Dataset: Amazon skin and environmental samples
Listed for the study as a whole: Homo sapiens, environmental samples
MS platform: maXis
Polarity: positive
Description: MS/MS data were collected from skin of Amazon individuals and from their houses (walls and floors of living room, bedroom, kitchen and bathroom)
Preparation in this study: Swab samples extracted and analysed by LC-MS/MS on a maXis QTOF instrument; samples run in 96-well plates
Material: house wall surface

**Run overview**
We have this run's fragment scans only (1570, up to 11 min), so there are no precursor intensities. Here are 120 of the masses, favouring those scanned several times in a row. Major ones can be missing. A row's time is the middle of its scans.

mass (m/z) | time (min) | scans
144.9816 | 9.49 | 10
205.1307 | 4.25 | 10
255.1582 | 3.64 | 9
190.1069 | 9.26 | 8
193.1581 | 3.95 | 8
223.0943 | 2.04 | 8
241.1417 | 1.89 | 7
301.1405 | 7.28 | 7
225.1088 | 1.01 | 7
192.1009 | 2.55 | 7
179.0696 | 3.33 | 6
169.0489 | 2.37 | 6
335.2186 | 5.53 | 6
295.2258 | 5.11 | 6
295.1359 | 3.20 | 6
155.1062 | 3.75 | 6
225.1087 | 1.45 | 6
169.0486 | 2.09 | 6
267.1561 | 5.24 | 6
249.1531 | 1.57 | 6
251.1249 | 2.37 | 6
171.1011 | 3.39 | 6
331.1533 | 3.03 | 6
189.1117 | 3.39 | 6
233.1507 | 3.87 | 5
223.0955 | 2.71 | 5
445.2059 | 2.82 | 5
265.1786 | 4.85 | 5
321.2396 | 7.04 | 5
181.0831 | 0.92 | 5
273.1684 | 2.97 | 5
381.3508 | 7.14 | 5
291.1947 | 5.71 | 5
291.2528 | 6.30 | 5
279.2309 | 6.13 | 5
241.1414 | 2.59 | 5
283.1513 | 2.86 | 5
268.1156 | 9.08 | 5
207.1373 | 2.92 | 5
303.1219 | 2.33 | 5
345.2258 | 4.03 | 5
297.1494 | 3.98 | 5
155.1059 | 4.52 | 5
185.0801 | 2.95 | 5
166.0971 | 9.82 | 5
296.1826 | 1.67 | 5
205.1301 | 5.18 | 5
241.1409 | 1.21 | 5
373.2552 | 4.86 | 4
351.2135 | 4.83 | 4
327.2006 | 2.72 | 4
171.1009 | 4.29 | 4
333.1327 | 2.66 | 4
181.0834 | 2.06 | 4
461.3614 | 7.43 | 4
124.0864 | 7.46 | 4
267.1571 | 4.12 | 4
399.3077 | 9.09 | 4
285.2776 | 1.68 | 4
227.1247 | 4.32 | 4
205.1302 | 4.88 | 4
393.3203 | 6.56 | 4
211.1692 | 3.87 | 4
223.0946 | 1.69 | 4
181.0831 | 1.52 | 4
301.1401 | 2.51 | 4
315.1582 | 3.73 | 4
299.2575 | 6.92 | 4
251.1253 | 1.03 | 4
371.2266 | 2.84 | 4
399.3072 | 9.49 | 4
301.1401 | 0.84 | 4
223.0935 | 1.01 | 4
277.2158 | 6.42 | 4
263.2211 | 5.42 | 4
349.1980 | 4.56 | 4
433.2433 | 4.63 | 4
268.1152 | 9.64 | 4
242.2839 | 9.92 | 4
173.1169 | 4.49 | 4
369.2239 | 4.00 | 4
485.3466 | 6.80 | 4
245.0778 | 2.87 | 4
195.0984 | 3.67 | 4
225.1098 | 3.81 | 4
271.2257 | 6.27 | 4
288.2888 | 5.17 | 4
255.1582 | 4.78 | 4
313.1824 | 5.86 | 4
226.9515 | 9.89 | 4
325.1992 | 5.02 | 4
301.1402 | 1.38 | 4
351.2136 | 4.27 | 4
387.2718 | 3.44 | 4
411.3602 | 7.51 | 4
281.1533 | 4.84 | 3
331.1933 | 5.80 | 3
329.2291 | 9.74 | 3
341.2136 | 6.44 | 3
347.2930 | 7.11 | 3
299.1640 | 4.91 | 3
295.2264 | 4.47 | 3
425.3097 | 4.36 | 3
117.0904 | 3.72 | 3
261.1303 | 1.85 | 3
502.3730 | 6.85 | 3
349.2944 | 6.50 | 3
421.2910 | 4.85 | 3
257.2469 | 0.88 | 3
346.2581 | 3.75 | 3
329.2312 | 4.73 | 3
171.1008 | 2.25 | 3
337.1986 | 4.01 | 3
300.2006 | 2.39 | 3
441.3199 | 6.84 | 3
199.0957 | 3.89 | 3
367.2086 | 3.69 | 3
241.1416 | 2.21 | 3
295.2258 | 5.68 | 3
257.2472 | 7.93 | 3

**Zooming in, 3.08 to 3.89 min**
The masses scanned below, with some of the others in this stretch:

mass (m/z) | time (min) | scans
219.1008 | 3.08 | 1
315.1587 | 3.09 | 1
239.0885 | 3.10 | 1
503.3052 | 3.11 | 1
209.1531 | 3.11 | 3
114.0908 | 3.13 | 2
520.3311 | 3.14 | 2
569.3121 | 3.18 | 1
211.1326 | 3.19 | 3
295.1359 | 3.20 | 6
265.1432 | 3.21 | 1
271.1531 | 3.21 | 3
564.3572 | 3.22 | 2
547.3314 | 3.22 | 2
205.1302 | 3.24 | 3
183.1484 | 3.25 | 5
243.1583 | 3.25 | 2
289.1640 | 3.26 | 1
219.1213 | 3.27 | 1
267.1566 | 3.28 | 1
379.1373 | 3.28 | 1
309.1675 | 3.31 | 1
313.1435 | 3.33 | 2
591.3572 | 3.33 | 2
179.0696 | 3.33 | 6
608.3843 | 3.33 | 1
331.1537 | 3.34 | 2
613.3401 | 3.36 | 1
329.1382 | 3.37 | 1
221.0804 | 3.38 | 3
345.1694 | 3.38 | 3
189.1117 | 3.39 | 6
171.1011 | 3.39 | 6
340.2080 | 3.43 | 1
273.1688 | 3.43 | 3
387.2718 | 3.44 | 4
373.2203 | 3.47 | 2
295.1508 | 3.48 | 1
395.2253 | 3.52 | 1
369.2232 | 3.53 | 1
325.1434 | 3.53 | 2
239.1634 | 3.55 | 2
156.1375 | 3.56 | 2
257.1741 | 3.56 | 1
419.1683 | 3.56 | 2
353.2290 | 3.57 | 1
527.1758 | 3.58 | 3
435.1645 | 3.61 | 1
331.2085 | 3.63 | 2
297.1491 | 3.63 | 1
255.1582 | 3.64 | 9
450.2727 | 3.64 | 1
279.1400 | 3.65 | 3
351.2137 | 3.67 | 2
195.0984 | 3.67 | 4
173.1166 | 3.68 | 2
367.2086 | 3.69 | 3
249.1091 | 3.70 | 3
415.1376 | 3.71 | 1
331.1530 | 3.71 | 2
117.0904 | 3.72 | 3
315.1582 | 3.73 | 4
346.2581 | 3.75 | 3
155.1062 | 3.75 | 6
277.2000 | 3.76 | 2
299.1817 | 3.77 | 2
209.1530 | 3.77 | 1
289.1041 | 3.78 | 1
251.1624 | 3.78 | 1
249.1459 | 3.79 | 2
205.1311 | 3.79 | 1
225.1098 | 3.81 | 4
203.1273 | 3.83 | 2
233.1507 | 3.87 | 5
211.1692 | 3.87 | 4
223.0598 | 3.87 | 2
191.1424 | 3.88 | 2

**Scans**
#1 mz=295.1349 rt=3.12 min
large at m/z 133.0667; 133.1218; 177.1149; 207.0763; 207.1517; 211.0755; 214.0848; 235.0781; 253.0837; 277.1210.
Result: Tentative composition C19H19O3+. Possibly formed in the source. Much of the strong signal is not assigned to this ion.

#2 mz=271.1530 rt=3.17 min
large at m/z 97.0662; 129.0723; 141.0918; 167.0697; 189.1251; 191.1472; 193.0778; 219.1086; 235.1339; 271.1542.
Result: Tentative composition C14H23O5+. This scan alone may not settle the call. Much of the strong signal is not assigned to this ion.

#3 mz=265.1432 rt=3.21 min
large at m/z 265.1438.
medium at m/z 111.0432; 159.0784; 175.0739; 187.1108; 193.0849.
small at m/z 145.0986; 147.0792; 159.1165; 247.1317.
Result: Composition C15H21O4+; not identified further. (p = 1.00).
Peak assignments:
111.0432 = C6H7O2+ (loss of C9H14O2)
159.1165 = C12H15+ (loss of C3H6O4)
187.1108 = C13H15O+ (loss of C2H6O3)
193.0849 = C11H13O3+ (loss of C4H8O)
247.1317 = C15H19O3+ (loss of H2O)
265.1438 = C15H21O4+ (precursor)

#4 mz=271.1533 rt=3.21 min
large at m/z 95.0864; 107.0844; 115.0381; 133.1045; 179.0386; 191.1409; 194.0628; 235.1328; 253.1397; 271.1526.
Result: Tentative composition C14H23O5+. This scan alone may not settle the call. Much of the strong signal is not assigned to this ion.

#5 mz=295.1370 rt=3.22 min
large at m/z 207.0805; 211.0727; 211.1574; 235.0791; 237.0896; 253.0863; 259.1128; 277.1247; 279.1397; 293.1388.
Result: Losses from the precursor: H2O to 277.1247. No formula scored well. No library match.

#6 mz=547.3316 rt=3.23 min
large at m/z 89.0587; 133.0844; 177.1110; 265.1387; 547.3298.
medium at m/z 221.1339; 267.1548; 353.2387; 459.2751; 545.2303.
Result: Composition C24H51O13+; not identified further. This scan alone may not settle the call.

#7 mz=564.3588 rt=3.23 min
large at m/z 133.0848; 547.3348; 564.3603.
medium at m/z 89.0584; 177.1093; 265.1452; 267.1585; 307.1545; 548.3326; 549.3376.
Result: Composition C24H54NO13+; not identified further. This scan alone may not settle the call.

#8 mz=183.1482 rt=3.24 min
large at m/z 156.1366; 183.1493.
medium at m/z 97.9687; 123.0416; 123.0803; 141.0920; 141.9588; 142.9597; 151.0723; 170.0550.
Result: Composition C10H19N2O+; not identified further. This scan alone may not settle the call. Much of the strong signal is not assigned to this ion.

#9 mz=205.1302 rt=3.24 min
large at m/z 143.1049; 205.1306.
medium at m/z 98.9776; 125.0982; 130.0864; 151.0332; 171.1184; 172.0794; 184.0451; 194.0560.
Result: Tentative composition C10H18N2NaO+. This ion alone may not settle the call. Much of the strong signal is not assigned to this ion.

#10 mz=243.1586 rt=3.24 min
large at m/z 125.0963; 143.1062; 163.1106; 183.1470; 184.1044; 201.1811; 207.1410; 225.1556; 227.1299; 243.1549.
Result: No formula scored well. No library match.

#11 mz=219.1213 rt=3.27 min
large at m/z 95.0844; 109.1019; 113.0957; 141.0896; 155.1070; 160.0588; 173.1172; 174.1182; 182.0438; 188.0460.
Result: Small ions: 155.1070 C9H15O2+, 109.1019 C8H13+. No formula scored well. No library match.

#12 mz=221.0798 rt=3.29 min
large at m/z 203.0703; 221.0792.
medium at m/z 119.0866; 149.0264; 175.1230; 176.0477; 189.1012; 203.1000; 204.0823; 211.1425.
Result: Tentative composition C12H13O4+. This scan alone may not settle the call.

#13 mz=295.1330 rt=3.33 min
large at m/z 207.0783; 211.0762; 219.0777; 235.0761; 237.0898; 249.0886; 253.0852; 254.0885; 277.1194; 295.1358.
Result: Losses from the precursor: C3H6 to 253.0852. No formula scored well. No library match.

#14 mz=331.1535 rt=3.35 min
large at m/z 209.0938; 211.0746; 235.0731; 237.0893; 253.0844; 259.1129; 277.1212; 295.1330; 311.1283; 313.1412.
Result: Likely formula C19H22O5 ([M+H]+, ion C19H23O5+). (p = 0.95).
Candidates for C19H22O5 [M+H]+, with the chance of each:
Oc1ccc2cc1-c1cc(ccc1O)CC(O)C(O)CCC(O)C2: 24%
Oc1ccc2cc1-c1cc(ccc1O)CC(O)C(O)CC(O)CC2: 9%
none of these: 67%
Peak assignments:
211.0746 = C14H11O2+ (loss of C5H12O3)
253.0844 = C16H13O3+
259.1129 = C19H15O+
277.1212 = C19H17O2+ (loss of 3 H2O)
295.1330 = C19H19O3+ (loss of 2 H2O)

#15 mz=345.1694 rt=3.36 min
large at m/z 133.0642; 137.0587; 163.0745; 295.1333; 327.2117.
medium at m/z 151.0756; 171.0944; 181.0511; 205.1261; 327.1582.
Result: Composition C20H25O5+; not identified further. (p = 1.00).
Candidates, with the chance of each:
3,4-Divanillyltetrahydrofuran, COc1cc(CC2COCC2Cc2ccc(O)c(OC)c2)ccc1O as [M+H]+: 6%
Secoisolariciresinol, COc1cc(CC(CO)C(CO)Cc2ccc(O)c(OC)c2)ccc1O as [M+H-H2O]+: 6%
none of these: 88%
Peak assignments:
133.0642 = C9H9O+
137.0587 = C8H9O2+
151.0756 = C9H11O2+ (loss of C11H14O3)
163.0745 = C10H11O2+ (loss of C10H14O3)
295.1333 = C19H19O3+
327.1582 = C20H23O4+ (loss of H2O)

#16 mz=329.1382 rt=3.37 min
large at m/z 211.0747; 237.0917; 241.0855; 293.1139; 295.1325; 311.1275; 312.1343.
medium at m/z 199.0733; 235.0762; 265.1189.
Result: Likely formula C19H20O5 ([M+H]+, ion C19H21O5+).

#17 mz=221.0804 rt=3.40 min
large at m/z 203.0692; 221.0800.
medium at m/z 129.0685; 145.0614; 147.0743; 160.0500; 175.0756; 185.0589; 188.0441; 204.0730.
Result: Composition C12H13O4+; not identified further. (p = 0.98).
Peak assignments:
175.0756 = C11H11O2+ (loss of CH2O2)
185.0589 = C12H9O2+ (loss of 2 H2O)
203.0692 = C12H11O3+ (loss of H2O)
221.0800 = C12H13O4+ (precursor)

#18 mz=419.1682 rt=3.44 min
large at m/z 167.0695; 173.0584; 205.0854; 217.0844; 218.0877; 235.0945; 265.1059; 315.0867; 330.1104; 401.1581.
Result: [M+H]+ of C22H26O8; a weak lead is syringaresinol, COc1cc(C2OCC3C(c4cc(OC)c(O)c(OC)c4)OCC23)cc(OC)c1O or something close to it.

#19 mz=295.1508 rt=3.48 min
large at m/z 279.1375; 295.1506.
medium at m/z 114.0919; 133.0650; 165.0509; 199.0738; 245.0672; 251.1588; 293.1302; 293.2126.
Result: Small ions: 114.0919 C6H12NO+. No formula scored well. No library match.

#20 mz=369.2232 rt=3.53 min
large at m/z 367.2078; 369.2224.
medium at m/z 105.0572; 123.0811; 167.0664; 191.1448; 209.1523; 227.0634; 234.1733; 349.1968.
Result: Small ions: 123.0811 C8H11O+. No formula scored well. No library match.

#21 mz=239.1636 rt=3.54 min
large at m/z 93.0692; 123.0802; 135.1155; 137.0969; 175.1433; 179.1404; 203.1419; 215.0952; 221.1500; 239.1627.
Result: Tentative composition C14H23O3+. Much of the strong signal is not assigned to this ion.

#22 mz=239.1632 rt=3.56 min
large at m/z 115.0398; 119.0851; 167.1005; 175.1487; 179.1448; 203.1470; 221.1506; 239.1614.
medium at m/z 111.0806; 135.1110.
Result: Small ions: 119.0851 C9H11+, 115.0398 C5H7O3+. No formula scored well. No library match.

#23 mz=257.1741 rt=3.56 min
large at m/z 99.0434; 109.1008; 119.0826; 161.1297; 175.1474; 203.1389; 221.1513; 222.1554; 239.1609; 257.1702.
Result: Small ions: 109.1008 C8H13+. No formula scored well. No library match.

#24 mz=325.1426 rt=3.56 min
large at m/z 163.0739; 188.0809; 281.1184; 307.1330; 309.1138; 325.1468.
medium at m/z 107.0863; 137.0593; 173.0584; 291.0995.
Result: Tentative composition C20H21O4+. This scan alone may not settle the call.

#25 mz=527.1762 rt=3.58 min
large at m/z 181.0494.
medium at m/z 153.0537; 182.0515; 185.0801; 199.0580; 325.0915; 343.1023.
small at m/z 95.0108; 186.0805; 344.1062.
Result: [M+H]+ of C24H30O13; a weak lead is COc1cc(C(=O)OCC2OC(Oc3cc(OC)c(OC)c(OC)c3)C(O)C(O)C2O)cc(OC)c1O or something close to it. (p = 0.53).
Candidates for C24H30O13 [M+H]+, with the chance of each:
COc1cc(C(=O)OCC2OC(Oc3cc(OC)c(OC)c(OC)c3)C(O)C(O)C2O)cc(OC)c1O: 12%
COc1cc(OC)c(OC2OC(COC(=O)c3cc(OC)c(O)c(OC)c3)C(O)C(O)C2O)c(OC)c1 (in silico): 4%
none of these: 84%
Peak assignments:
153.0537 = C8H9O3+
181.0494 = C9H9O4+
185.0801 = C9H13O4+
325.0915 = C15H17O8+
343.1023 = C15H19O9+ (loss of C9H12O4)

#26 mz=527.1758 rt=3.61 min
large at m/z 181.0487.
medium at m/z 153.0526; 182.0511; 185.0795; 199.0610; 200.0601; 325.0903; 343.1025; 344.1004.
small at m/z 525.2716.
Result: Composition C24H31O13+; not identified further. This scan alone may not settle the call. (p = 0.91).
Candidates for C24H30O13 [M+H]+, with the chance of each:
COc1cc(C(=O)OCC2OC(Oc3cc(OC)c(OC)c(OC)c3)C(O)C(O)C2O)cc(OC)c1O: 12%
none of these: 88%
Peak assignments:
181.0487 = C9H9O4+
199.0610 = C9H11O5+
325.0903 = C15H17O8+
343.1025 = C15H19O9+ (loss of C9H12O4)

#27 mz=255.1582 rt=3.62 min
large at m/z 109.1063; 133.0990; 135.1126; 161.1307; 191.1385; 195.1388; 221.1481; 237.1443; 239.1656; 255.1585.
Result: Tentative composition C14H23O4+. This scan alone may not settle the call. Much of the strong signal is not assigned to this ion.

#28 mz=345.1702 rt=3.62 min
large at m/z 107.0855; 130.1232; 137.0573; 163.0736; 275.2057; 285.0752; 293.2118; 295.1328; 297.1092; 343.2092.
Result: Likely formula C20H24O5 ([M+H]+, ion C20H25O5+). Much of the strong signal is not assigned to this ion.

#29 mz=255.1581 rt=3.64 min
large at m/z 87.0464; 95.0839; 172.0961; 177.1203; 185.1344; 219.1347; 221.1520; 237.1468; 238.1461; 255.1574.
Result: Tentative composition C14H23O4+. This scan alone may not settle the call. Much of the strong signal is not assigned to this ion.

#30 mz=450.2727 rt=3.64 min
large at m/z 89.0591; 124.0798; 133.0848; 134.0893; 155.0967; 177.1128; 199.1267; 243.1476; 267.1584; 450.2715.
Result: Small ions: 89.0591 C4H9O2+. Often a marker: 89.0591 (polyethylene glycol unit); isomers are possible. No formula scored well. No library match.

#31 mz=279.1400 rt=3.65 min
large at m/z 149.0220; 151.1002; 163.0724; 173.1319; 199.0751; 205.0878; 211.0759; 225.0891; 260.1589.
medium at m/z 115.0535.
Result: Losses from the precursor: C5H8 to 211.0759. Small ions: 173.1319 C13H17+, 115.0535 C9H7+. No formula scored well. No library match.

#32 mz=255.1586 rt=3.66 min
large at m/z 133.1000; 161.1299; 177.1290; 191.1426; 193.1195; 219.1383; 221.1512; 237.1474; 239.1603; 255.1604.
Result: Tentative composition C14H23O4+.

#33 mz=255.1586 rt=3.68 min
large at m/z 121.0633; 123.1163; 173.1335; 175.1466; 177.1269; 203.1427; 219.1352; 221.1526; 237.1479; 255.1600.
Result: Tentative composition C14H23O4+.

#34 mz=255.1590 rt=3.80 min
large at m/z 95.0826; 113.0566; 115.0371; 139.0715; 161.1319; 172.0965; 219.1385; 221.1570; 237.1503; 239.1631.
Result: Composition C14H23O4+; not identified further. Much of the strong signal is not assigned to this ion.

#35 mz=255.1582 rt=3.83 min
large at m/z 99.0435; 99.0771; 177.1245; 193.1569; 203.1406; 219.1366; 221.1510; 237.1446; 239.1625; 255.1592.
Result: Composition C14H23O4+; not identified further. This scan alone may not settle the call.

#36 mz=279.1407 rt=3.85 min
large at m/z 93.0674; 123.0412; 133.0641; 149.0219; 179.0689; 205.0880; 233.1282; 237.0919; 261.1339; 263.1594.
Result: No formula scored well. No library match.

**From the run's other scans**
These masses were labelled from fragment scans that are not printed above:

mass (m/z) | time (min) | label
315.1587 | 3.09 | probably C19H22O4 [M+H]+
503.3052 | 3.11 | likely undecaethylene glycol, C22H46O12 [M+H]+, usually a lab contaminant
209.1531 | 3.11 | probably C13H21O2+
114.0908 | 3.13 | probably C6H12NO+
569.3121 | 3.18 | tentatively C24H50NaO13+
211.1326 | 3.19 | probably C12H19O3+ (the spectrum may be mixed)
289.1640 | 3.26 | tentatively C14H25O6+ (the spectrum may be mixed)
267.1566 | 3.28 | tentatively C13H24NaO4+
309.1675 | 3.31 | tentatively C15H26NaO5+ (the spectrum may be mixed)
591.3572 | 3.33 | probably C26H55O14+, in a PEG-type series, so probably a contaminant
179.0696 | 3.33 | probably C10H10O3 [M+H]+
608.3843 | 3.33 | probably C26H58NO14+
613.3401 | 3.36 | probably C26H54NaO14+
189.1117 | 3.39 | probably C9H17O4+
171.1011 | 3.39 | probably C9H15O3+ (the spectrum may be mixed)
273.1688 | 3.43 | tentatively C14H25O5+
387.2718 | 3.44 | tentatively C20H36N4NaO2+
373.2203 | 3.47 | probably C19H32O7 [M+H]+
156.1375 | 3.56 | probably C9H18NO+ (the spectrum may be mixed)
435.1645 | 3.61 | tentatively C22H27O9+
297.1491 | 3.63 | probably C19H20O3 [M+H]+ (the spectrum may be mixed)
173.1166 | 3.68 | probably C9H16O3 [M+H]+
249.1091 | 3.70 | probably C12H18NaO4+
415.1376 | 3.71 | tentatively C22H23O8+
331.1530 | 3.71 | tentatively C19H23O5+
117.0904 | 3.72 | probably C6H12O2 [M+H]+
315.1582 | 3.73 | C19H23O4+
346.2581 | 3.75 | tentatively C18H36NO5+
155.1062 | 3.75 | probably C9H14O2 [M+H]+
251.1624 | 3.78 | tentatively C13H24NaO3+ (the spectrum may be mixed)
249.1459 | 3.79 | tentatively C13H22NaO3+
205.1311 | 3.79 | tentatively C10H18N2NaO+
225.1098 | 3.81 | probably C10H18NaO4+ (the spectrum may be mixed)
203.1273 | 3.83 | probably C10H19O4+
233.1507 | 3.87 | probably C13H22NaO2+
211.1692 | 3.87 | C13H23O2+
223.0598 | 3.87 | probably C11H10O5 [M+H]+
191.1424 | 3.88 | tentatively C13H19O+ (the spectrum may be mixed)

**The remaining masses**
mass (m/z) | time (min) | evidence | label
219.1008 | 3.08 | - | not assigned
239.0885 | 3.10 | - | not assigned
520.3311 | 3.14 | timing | probably [M+NH4]+ of the molecule that gives 503.3052 (likely undecaethylene glycol), usually a lab contaminant
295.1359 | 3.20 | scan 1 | tentatively C19H19O3+ (the spectrum may be mixed)
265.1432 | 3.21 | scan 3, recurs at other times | C15H21O4+ (perhaps background, or a peak's tail)
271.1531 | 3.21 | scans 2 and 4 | tentatively C14H23O5+ (the spectrum may be mixed)
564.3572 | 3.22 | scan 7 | probably C24H54NO13+
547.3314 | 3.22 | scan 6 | probably C24H51O13+, in a PEG-type series, so probably a contaminant
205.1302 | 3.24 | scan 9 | tentatively C10H18N2NaO+ (the spectrum may be mixed)
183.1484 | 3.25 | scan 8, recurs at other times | probably C10H19N2O+ (the spectrum may be mixed) (perhaps background, or a peak's tail)
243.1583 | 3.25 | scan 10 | not assigned
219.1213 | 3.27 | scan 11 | not assigned
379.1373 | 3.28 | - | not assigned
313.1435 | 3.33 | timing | probably [M+H-H2O]+ of the molecule that gives 331.1537 (C19H22O5)
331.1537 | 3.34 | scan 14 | probably C19H22O5 [M+H]+
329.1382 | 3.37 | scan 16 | probably C19H20O5 [M+H]+
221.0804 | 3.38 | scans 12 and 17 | tentatively C12H13O4+
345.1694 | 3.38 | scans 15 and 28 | probably C20H24O5 [M+H]+ (the spectrum may be mixed)
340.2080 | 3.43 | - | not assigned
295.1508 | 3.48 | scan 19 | not assigned
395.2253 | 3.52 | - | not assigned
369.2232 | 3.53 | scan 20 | not assigned
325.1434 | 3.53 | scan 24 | tentatively C20H21O4+
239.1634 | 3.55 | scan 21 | tentatively C14H23O3+ (the spectrum may be mixed)
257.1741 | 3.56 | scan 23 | not assigned
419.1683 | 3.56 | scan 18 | tentatively syringaresinol or an isomer, C22H26O8 [M+H]+
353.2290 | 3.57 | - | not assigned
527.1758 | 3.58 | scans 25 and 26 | tentatively COc1cc(C(=O)OCC2OC(Oc3cc(OC)c(OC)c(OC)c3)C(O)C(O)C2O)cc(OC)c1O or an isomer, C24H30O13 [M+H]+
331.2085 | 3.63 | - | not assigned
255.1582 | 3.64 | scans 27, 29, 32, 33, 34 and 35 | tentatively C14H23O4+ (the spectrum may be mixed)
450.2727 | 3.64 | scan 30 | not assigned
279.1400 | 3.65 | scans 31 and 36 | not assigned
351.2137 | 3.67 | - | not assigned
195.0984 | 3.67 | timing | probably [M+Na]+ of the molecule that gives 173.1166 (C9H16O3)
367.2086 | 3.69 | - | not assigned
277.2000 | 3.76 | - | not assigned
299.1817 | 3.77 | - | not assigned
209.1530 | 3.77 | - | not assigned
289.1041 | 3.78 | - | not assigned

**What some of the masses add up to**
- At 3.11 min, 2 masses probably come from one molecule, likely undecaethylene glycol (C22H46O12), usually a lab contaminant: 503.3052 [M+H]+ and 520.3311 [M+NH4]+.
- At 3.34 min, 2 masses probably come from one molecule, C19H22O5: 331.1537 [M+H]+ and 313.1435 [M+H-H2O]+.
- At 3.68 min, 2 masses probably come from one molecule, C9H16O3: 173.1166 [M+H]+ and 195.0984 [M+Na]+.